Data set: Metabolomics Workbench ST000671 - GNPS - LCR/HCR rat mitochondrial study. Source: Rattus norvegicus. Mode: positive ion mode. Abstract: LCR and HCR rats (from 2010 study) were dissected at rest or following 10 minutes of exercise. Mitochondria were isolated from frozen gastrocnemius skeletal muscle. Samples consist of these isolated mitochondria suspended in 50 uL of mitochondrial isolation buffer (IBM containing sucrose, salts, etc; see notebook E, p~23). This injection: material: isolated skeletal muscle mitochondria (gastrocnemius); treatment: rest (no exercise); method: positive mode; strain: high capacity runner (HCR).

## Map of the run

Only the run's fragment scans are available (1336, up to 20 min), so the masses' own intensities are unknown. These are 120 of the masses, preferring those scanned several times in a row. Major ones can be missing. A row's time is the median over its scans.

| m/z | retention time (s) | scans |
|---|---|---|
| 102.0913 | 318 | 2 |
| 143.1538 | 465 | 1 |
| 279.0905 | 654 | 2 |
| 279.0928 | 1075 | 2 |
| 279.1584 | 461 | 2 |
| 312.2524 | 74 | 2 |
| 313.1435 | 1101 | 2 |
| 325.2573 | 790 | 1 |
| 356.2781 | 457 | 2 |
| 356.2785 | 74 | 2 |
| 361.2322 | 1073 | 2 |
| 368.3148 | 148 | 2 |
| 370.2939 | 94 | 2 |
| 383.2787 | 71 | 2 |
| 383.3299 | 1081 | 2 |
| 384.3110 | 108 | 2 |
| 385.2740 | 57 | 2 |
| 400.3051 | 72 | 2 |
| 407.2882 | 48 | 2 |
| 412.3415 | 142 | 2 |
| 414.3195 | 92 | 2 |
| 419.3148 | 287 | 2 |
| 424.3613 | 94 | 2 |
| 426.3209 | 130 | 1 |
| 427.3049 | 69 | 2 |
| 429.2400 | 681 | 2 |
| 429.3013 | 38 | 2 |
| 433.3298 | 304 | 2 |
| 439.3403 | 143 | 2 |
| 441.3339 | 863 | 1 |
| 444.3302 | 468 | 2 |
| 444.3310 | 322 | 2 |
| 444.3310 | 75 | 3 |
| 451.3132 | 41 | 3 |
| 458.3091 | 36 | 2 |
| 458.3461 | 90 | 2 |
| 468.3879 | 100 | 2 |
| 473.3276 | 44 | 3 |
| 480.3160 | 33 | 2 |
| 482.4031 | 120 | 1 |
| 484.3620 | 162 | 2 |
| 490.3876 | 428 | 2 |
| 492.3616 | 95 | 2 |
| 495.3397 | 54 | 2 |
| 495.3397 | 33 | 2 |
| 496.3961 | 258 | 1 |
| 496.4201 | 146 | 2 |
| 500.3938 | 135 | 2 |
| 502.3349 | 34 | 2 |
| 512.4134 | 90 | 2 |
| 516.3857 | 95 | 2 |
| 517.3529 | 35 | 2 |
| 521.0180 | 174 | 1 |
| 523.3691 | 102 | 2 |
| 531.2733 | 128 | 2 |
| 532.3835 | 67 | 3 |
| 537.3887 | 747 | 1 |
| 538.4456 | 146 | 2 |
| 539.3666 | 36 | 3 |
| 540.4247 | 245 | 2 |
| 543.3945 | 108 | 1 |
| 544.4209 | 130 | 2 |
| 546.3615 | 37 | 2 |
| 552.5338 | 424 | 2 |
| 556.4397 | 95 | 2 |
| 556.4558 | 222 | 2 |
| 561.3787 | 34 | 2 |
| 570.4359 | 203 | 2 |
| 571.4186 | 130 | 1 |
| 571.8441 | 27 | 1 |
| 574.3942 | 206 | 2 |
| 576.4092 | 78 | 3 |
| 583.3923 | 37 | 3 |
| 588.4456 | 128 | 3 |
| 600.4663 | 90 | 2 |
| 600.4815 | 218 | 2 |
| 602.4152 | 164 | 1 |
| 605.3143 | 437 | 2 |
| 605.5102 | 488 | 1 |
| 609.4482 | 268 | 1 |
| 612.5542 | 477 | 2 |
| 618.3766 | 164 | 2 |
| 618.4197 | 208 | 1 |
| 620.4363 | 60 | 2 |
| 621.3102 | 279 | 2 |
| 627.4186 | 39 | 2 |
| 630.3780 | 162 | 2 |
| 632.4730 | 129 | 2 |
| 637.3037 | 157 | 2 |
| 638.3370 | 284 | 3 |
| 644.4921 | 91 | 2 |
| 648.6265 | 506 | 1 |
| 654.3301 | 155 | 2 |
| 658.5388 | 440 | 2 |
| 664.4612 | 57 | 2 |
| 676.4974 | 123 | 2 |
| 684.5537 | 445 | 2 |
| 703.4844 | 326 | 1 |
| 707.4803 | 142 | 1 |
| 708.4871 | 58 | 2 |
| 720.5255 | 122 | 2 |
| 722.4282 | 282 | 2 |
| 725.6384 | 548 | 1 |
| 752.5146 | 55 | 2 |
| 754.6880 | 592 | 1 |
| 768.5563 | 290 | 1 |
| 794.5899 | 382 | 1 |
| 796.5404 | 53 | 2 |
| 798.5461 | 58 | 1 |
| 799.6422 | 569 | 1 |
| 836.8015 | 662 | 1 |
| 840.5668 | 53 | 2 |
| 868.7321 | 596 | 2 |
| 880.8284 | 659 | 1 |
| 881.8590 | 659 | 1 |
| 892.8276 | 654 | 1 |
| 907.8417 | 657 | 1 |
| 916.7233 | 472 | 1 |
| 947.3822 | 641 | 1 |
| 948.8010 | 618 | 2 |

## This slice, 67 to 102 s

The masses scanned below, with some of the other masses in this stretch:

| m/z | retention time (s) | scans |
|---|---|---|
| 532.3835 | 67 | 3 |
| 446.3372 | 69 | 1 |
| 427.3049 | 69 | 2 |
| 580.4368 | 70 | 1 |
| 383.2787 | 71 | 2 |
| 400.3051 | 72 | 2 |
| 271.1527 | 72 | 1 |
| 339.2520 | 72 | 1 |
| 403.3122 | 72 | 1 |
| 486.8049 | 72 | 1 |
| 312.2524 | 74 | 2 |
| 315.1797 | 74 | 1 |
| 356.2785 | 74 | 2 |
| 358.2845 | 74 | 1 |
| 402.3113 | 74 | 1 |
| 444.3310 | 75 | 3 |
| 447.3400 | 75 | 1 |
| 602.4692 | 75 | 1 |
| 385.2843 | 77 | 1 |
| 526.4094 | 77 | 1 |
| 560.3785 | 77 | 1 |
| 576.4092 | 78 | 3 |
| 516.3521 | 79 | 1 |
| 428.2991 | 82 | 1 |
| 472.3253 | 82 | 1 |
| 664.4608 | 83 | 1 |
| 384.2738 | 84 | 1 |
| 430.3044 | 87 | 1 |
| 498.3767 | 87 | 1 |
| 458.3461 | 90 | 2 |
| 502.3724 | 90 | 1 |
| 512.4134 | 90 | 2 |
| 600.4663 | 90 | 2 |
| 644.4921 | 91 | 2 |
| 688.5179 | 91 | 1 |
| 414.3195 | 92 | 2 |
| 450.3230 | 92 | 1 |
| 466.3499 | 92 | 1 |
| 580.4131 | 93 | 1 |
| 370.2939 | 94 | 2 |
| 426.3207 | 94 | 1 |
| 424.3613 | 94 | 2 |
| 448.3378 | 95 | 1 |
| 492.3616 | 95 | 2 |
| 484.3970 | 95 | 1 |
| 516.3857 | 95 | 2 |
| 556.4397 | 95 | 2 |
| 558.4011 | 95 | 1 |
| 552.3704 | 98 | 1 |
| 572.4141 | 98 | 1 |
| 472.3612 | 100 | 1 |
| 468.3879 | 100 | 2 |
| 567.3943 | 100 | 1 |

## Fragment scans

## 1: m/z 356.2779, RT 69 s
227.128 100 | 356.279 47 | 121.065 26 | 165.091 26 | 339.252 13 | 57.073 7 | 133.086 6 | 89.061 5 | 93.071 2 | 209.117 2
Composition C20H38NO4+; not identified further. (p = 1.00).
Annotated peaks:
356.279 C20H38NO4+ (precursor)
339.252 C20H35O4+
227.128 C12H19O4+
165.091 C10H13O2+
121.065 C8H9O+

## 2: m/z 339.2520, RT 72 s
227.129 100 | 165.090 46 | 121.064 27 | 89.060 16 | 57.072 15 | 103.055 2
[M+H]+ of C20H34O4; best candidate, uncertain: CC(C)(C)CC(C)(C)c1ccc(OCCOCCOCCO)cc1. (p = 0.64).
Annotated peaks:
227.129 C12H19O4+
165.090 C10H13O2+
Possible structures for C20H34O4 [M+H]+ (probability):
0.64 CC(C)(C)CC(C)(C)c1ccc(OCCOCCOCCO)cc1
0.03 CCCCCC(C)(C)c1ccc(OCCOCCOCCO)cc1
0.33 something else

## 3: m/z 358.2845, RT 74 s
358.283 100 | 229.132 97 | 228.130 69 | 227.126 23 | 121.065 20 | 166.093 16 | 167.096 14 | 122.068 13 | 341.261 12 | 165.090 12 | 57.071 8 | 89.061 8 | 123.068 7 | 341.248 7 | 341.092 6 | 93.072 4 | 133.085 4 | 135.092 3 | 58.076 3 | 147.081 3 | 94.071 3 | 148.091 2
By mass alone: 121.065 C8H9O+, 89.061 C4H9O2+.

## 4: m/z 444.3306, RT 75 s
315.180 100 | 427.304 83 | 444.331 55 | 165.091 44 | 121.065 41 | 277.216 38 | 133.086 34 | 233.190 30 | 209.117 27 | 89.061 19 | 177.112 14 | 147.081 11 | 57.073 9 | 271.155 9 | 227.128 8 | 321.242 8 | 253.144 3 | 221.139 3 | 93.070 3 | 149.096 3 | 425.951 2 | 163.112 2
C24H46NO6+; most likely C24H42O6 as [M+NH4]+. No structure assigned. (p = 0.96).
Annotated peaks:
444.331 C24H46NO6+ (precursor)
427.304 C24H43O6+
315.180 C16H27O6+
271.155 C14H23O5+
233.190 C16H25O+
227.128 C12H19O4+
209.117 C12H17O3+
165.091 C10H13O2+
147.081 C10H11O+
121.065 C8H9O+
Possible structures for C24H42O6 [M+NH4]+ (probability):
0.57 CC(C)(C)CC(C)(C)c1ccc(OCCOCCOCCOCCOCCO)cc1
0.05 CCCCCC(C)(C)c1ccc(OCCOCCOCCOCCOCCO)cc1
0.38 something else

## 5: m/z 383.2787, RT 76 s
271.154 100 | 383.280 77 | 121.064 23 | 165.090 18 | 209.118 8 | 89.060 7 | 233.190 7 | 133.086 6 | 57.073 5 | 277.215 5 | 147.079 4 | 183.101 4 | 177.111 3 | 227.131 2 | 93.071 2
Likely Triton X-45(n=4), CC(C)(C)CC(C)(C)c1ccc(OCCOCCOCCOCCO)cc1 (C22H38O5, [M+H]+). (p = 0.76).
Annotated peaks:
383.280 C22H39O5+ (precursor)
277.215 C18H29O2+ from *CCOCCOc1ccc(C(C)(C)CC(C)(C)C)cc1
271.154 C14H23O5+ from *c1ccc(OCCOCCOCCOCCO)cc1
233.190 C16H25O+ from *CCOc1ccc(C(C)(C)CC(C)(C)C)cc1
209.118 C12H17O3+
121.064 C8H9O+
Possible structures for C22H38O5 [M+H]+ (probability):
0.76 Triton X-45(n=4), CC(C)(C)CC(C)(C)c1ccc(OCCOCCOCCOCCO)cc1
0.24 something else

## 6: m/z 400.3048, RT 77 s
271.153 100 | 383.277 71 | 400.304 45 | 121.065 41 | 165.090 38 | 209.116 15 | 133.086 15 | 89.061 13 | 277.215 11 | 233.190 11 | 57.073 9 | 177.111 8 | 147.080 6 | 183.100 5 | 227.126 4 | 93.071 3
Appears at about the same time as scan 5, and the two masses fit one molecule, C22H38O5, as [M+H]+ there and [M+NH4]+ here. So this ion is probably C22H42NO5+.

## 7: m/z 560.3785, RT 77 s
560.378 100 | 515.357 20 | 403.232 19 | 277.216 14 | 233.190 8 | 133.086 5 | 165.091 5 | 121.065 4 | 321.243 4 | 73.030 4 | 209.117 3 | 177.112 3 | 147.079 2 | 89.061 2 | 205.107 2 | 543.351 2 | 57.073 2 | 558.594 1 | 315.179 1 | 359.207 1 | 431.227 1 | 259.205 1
C29H54NO9+; most likely C29H50O9 as [M+NH4]+. No structure assigned. (p = 0.86).
Annotated peaks:
560.378 C29H54NO9+ (precursor)
543.351 C29H51O9+
515.357 C28H51O8+
431.227 C21H35O9+
403.232 C20H35O8+
359.207 C18H31O7+
321.243 C20H33O3+
277.216 C18H29O2+
259.205 C18H27O+
233.190 C16H25O+
209.117 C12H17O3+
205.107 C9H17O5+
177.112 C8H17O4+
165.091 C10H13O2+
133.086 C6H13O3+
121.065 C8H9O+
Possible structures for C29H50O9 [M+NH4]+ (probability):
0.12 CC(C)(C)CC(C)(C)c1ccc(OCCOCCOCCOCCOCCOCCOCCOC=O)cc1 (in silico)
0.88 something else

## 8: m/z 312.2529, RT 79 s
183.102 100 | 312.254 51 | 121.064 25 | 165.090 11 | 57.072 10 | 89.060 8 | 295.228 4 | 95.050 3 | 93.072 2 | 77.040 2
Composition C18H34NO3+; not identified further. (p = 0.98).
Annotated peaks:
312.254 C18H34NO3+ (precursor)
183.102 C10H15O3+
121.064 C8H9O+

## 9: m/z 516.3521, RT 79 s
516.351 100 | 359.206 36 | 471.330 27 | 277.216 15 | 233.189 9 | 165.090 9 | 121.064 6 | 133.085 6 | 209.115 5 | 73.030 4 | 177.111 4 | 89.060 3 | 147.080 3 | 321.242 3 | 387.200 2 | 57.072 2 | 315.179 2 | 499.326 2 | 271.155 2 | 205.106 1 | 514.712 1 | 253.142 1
Ion formula probably C27H50NO8+. (p = 0.69).
Annotated peaks:
516.351 C27H50NO8+ (precursor)
499.326 C27H47O8+
471.330 C26H47O7+
387.200 C19H31O8+
359.206 C18H31O7+
321.242 C20H33O3+
277.216 C18H29O2+
271.155 C14H23O5+
233.189 C16H25O+
165.090 C10H13O2+
121.064 C8H9O+
Possible structures for C27H46O8 [M+NH4]+ (probability):
0.17 CC(C)(C)CC(C)(C)c1ccc(OCCOCCOCCOCCOCCOCCOC=O)cc1 (in silico)
0.83 something else

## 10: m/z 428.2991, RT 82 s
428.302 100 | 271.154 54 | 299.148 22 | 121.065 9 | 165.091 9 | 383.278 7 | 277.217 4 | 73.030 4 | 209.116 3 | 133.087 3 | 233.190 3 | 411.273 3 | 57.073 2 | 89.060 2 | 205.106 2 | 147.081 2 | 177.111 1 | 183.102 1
Composition C23H42NO6+; not identified further. (p = 0.98).
Annotated peaks:
428.302 C23H42NO6+ (precursor)
411.273 C23H39O6+
383.278 C22H39O5+
299.148 C15H23O6+
277.217 C18H29O2+
271.154 C14H23O5+
233.190 C16H25O+
165.091 C10H13O2+
121.065 C8H9O+

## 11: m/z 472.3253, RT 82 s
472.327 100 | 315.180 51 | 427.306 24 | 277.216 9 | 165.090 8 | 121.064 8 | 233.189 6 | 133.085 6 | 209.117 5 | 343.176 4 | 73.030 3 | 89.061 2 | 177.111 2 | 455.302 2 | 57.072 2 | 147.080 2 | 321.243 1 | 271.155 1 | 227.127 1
C25H46NO7+; most likely C25H42O7 as [M+NH4]+. No structure assigned. (p = 0.90).
Annotated peaks:
472.327 C25H46NO7+ (precursor)
427.306 C24H43O6+
343.176 C17H27O7+
315.180 C16H27O6+
277.216 C18H29O2+
209.117 C12H17O3+
165.090 C10H13O2+
121.064 C8H9O+
Possible structures for C25H42O7 [M+NH4]+ (probability):
0.19 CC(C)(C)CC(C)(C)c1ccc(OCCOCCOCCOCCOCCOC=O)cc1 (in silico)
0.03 CCCCCCCCOCCOCCOCCOCCOCCOc1ccc(C=O)cc1
0.78 something else

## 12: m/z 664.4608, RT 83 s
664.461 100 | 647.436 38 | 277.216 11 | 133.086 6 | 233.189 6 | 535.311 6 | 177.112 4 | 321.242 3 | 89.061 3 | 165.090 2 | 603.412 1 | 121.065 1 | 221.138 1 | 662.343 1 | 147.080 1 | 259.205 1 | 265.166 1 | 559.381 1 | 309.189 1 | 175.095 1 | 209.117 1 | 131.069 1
C34H66NO11+; most likely C34H62O11 as [M+NH4]+. No structure assigned. (p = 0.94).
Annotated peaks:
664.461 C34H66NO11+ (precursor)
647.436 C34H63O11+
535.311 C26H47O11+
321.242 C20H33O3+
277.216 C18H29O2+
233.189 C16H25O+
177.112 C8H17O4+
133.086 C6H13O3+
89.061 C4H9O2+
Possible structures for C34H62O11 [M+NH4]+ (probability):
0.48 Oxtoxynol-10, CC(C)(C)CC(C)(C)c1ccc(OCCOCCOCCOCCOCCOCCOCCOCCOCCOCCO)cc1
0.52 something else

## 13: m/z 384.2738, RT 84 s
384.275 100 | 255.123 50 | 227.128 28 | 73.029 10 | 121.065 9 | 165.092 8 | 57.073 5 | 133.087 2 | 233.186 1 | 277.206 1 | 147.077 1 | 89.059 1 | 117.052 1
Ranked ion formulas (unconfirmed): C21H38NO5+, score 0.87. If C21H38NO5+: peaks explained: 255.123 C13H19O5+, 227.128 C12H19O4+, 165.092 C10H13O2+, 121.065 C8H9O+, 73.029 C3H5O2+. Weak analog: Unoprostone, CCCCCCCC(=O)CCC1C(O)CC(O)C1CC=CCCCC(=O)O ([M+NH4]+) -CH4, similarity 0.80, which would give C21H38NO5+.

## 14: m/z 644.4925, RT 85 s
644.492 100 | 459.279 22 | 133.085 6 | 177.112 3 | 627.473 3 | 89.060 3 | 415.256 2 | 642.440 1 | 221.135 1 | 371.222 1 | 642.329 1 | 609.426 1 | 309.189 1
Ion formula probably C32H70NO11+. This spectrum alone may not be enough to confirm it. (p = 0.68).
Annotated peaks:
644.492 C32H70NO11+ (precursor)
459.279 C20H43O11+
415.256 C18H39O10+
177.112 C8H17O4+
133.085 C6H13O3+
89.060 C4H9O2+
Possible structures for C32H66O11 [M+NH4]+ (probability):
0.22 CCCCCCCCCCCCOCCOCCOCCOCCOCCOCCOCCOCCOCCOCCO
0.78 something else

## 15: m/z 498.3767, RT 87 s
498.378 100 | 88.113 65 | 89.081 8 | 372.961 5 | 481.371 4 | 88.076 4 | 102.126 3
By mass alone: 88.113 C5H14N+, 88.076 C4H10NO+. Ranked ion formulas (unconfirmed): C28H52NO6+, score 0.36.

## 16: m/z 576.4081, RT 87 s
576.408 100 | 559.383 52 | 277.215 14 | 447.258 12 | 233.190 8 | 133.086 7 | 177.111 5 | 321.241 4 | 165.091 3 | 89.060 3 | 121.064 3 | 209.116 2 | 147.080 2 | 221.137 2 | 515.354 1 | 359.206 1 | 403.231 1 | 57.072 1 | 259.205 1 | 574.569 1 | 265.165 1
Likely Anapoe-X-114, CC(C)(C)CC(C)(C)c1ccc(OCCOCCOCCOCCOCCOCCOCCOCCO)cc1 (C30H54O9, [M+NH4]+). (p = 0.73).
Annotated peaks:
576.408 C30H58NO9+ (precursor)
559.383 C30H55O9+
447.258 C22H39O9+ from *c1ccc(OCCOCCOCCOCCOCCOCCOCCOCCO)cc1
277.215 C18H29O2+ from *CCOCCOc1ccc(C(C)(C)CC(C)(C)C)cc1
233.190 C16H25O+ from *CCOc1ccc(C(C)(C)CC(C)(C)C)cc1
165.091 C10H13O2+
133.086 C6H13O3+ from *CCOCCOCCO
121.064 C8H9O+
89.060 C4H9O2+ from *CCOCCO
Possible structures for C30H54O9 [M+NH4]+ (probability):
0.73 Anapoe-X-114, CC(C)(C)CC(C)(C)c1ccc(OCCOCCOCCOCCOCCOCCOCCOCCO)cc1
0.04 CCCCCCCCc1ccc(OCCOCCOCCOCCOCCOCCOCCOCCO)cc1
0.23 something else

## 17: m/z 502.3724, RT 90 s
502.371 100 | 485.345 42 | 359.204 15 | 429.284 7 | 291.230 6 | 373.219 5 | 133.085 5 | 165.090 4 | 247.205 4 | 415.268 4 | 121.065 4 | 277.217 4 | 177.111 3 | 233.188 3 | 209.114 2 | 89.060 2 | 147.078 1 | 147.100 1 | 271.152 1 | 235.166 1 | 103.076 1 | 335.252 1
By mass alone: 121.065 C8H9O+, 89.060 C4H9O2+.

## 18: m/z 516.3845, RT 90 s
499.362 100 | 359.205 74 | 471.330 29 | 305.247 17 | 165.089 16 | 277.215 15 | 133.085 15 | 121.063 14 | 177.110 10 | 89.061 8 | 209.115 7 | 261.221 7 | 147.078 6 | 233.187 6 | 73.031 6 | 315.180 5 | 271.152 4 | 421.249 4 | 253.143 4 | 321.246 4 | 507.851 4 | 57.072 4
Precursor loses NH3 to 499.362, C2H7N to 471.330. By mass alone: 89.061 C4H9O2+. Ranked ion formulas (unconfirmed): C26H55NNaO7+, score 0.13.

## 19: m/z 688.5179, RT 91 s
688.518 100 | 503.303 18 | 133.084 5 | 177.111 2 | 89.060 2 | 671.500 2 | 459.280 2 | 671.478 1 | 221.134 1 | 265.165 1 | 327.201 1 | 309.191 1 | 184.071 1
Composition C34H74NO12+; not identified further. This scan alone may not settle the call.

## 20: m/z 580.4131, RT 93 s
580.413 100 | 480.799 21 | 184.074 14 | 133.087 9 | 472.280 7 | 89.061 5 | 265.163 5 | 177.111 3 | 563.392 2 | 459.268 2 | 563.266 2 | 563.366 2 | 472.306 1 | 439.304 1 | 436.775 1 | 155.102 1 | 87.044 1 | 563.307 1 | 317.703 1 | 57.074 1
By mass alone: 133.087 C6H13O3+, 89.061 C4H9O2+, 87.044 C4H7O2+. Possible markers: 133.087 (polyethylene glycol unit), 89.061 (polyethylene glycol unit).

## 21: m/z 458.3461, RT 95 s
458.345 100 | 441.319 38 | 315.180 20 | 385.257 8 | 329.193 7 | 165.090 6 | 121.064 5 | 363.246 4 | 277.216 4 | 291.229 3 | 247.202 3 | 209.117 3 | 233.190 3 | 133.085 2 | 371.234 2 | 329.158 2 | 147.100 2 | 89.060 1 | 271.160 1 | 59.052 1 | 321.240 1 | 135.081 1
C25H48NO6+; most likely C25H44O6 as [M+NH4]+. No structure assigned. This scan alone may not settle the call. (p = 0.92).
Annotated peaks:
458.345 C25H48NO6+ (precursor)
441.319 C25H45O6+
315.180 C16H27O6+
233.190 C16H25O+
209.117 C12H17O3+
Possible structures for C25H44O6 [M+NH4]+ (probability):
0.45 CCCCCCC(C)(C)c1ccc(OCCOCCOCCOCCOCCO)cc1
0.05 CCCCCCCCCc1ccc(OCCOCCOCCOCCOCCO)cc1
0.03 CCC(C)CCC(CC)c1ccc(OCCOCCOCCOCCOCCO)cc1
0.03 CCCCCC(C)(CC)c1ccc(OCCOCCOCCOCCOCCO)cc1
0.44 something else

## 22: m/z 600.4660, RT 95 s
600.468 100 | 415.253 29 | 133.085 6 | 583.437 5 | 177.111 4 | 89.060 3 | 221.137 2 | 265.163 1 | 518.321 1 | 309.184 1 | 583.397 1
[M+NH4]+ of C30H62O10; a weak lead is Polidocanol, CCCCCCCCCCCCOCCOCCOCCOCCOCCOCCOCCOCCOCCO or something close to it. (p = 0.68). Likely class: Organooxygen compounds. This scan alone may not settle the call.
Annotated peaks:
600.468 C30H66NO10+ (precursor)
415.253 C18H39O10+
89.060 C4H9O2+

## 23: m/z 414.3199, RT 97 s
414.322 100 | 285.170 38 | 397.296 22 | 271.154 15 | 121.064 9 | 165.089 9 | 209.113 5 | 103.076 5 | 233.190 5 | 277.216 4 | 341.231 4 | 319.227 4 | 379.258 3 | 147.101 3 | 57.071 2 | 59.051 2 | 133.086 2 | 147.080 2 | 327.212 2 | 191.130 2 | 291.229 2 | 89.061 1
C23H44NO5+; most likely C23H40O5 as [M+NH4]+. No structure assigned. (p = 0.95). Likely class: Benzene and substituted derivatives.
Annotated peaks:
414.322 C23H44NO5+ (precursor)
397.296 C23H41O5+
341.231 C19H33O5+
319.227 C20H31O3+
285.170 C15H25O5+
271.154 C14H23O5+
147.101 C7H15O3+
147.080 C10H11O+
103.076 C5H11O2+
Possible structures for C23H40O5 [M+NH4]+ (probability):
0.19 COCCOCCOCCOCCOc1ccc(C(C)(C)CC(C)(C)C)cc1 (in silico)
0.04 nonoxynol 4, CCCCCCCCCc1ccc(OCCOCCOCCOCCO)cc1
0.77 something else

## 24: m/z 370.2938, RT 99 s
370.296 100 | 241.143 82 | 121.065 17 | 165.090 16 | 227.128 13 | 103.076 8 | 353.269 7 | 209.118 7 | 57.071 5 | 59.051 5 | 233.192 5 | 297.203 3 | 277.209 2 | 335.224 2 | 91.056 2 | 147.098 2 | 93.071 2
Likely COCCOCCOCCOc1ccc(C(C)(C)CC(C)(C)C)cc1 (C21H36O4, [M+NH4]+). (p = 0.74).
Annotated peaks:
370.296 C21H40NO4+ (precursor)
353.269 C21H37O4+
241.143 C13H21O4+ from *c1ccc(OCCOCCOCCOC)cc1
227.128 C12H19O4+
121.065 C8H9O+
103.076 C5H11O2+ from *CCOCCOC
Possible structures for C21H36O4 [M+NH4]+ (probability):
0.74 COCCOCCOCCOc1ccc(C(C)(C)CC(C)(C)C)cc1
0.26 something else

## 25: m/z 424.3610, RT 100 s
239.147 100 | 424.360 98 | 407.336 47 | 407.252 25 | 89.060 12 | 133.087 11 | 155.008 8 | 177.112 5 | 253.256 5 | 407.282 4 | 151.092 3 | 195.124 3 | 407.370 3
Precursor loses NH3 to 407.336. By mass alone: 133.087 C6H13O3+, 89.060 C4H9O2+.

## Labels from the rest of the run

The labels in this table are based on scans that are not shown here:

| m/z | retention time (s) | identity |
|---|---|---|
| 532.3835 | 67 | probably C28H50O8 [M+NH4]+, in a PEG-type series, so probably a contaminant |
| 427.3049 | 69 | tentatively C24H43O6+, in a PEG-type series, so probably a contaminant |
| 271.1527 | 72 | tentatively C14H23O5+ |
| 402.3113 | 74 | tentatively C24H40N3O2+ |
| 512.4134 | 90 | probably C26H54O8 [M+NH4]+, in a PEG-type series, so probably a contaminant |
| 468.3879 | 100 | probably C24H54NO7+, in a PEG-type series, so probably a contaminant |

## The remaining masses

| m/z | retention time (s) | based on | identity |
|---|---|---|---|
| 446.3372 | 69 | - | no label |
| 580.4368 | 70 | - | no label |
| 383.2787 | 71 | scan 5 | likely Triton X-45(n=4), C22H38O5 [M+H]+, usually a lab contaminant |
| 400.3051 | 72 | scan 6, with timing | probably [M+NH4]+ of the molecule that gives 383.2787 (likely Triton X-45(n=4)), usually a lab contaminant |
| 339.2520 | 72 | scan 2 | tentatively CC(C)(C)CC(C)(C)c1ccc(OCCOCCOCCO)cc1, C20H34O4 [M+H]+, usually a lab contaminant |
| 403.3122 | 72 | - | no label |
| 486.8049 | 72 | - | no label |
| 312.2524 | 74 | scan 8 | C18H34NO3+ |
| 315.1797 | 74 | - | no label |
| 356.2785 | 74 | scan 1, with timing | probably [M+NH4]+ of the molecule that gives 339.2520 (tentatively CC(C)(C)CC(C)(C)c1ccc(OCCOCCOCCO)cc1), usually a lab contaminant |
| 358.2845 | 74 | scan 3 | no label |
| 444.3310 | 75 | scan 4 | probably C24H42O6 [M+NH4]+ |
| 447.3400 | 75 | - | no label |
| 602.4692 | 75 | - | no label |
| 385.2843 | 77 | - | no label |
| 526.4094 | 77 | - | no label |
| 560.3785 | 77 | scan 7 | probably C29H50O9 [M+NH4]+ |
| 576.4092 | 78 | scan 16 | likely Anapoe-X-114, C30H54O9 [M+NH4]+, usually a lab contaminant |
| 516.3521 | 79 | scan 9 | tentatively C27H50NO8+ |
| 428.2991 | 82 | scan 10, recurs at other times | C23H42NO6+ (perhaps background, or a peak's tail) |
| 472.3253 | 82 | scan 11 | probably C25H42O7 [M+NH4]+ |
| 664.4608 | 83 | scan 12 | probably C34H62O11 [M+NH4]+, in a PEG-type series, so probably a contaminant |
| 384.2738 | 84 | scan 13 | no label |
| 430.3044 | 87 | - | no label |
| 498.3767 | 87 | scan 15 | no label |
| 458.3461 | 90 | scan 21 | probably C25H44O6 [M+NH4]+, in a PEG-type series, so probably a contaminant |
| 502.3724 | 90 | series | likely an ethoxylated polymer, one of a series 44.026 Da apart in neutral mass |
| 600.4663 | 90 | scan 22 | tentatively Polidocanol or an isomer, C30H62O10 [M+NH4]+, usually a lab contaminant |
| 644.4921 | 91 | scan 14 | tentatively C32H70NO11+, in a PEG-type series, so probably a contaminant |
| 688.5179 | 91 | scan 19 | probably C34H74NO12+, in a PEG-type series, so probably a contaminant |
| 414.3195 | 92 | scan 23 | probably C23H40O5 [M+NH4]+, in a PEG-type series, so probably a contaminant |
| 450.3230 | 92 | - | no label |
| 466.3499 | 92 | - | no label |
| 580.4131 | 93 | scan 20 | no label |
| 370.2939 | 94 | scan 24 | likely COCCOCCOCCOc1ccc(C(C)(C)CC(C)(C)C)cc1, C21H36O4 [M+NH4]+, usually a lab contaminant |
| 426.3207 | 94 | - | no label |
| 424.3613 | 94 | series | likely an ethoxylated polymer, one of a series 44.026 Da apart in neutral mass |
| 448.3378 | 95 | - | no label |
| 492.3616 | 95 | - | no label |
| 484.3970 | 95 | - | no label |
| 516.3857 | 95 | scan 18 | no label |
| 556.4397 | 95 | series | likely an ethoxylated polymer, one of a series 44.026 Da apart in neutral mass |
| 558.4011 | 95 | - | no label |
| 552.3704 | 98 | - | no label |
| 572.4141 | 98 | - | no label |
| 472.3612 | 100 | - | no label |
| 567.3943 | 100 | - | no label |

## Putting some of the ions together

- At 71 s, 2 masses probably come from one molecule, likely Triton X-45(n=4) (C22H38O5), usually a lab contaminant: 383.2787 [M+H]+ and 400.3051 [M+NH4]+.
- At 72 s, 2 masses probably come from one molecule, tentatively CC(C)(C)CC(C)(C)c1ccc(OCCOCCOCCO)cc1 (C20H34O4), usually a lab contaminant: 339.2520 [M+H]+ and 356.2785 [M+NH4]+.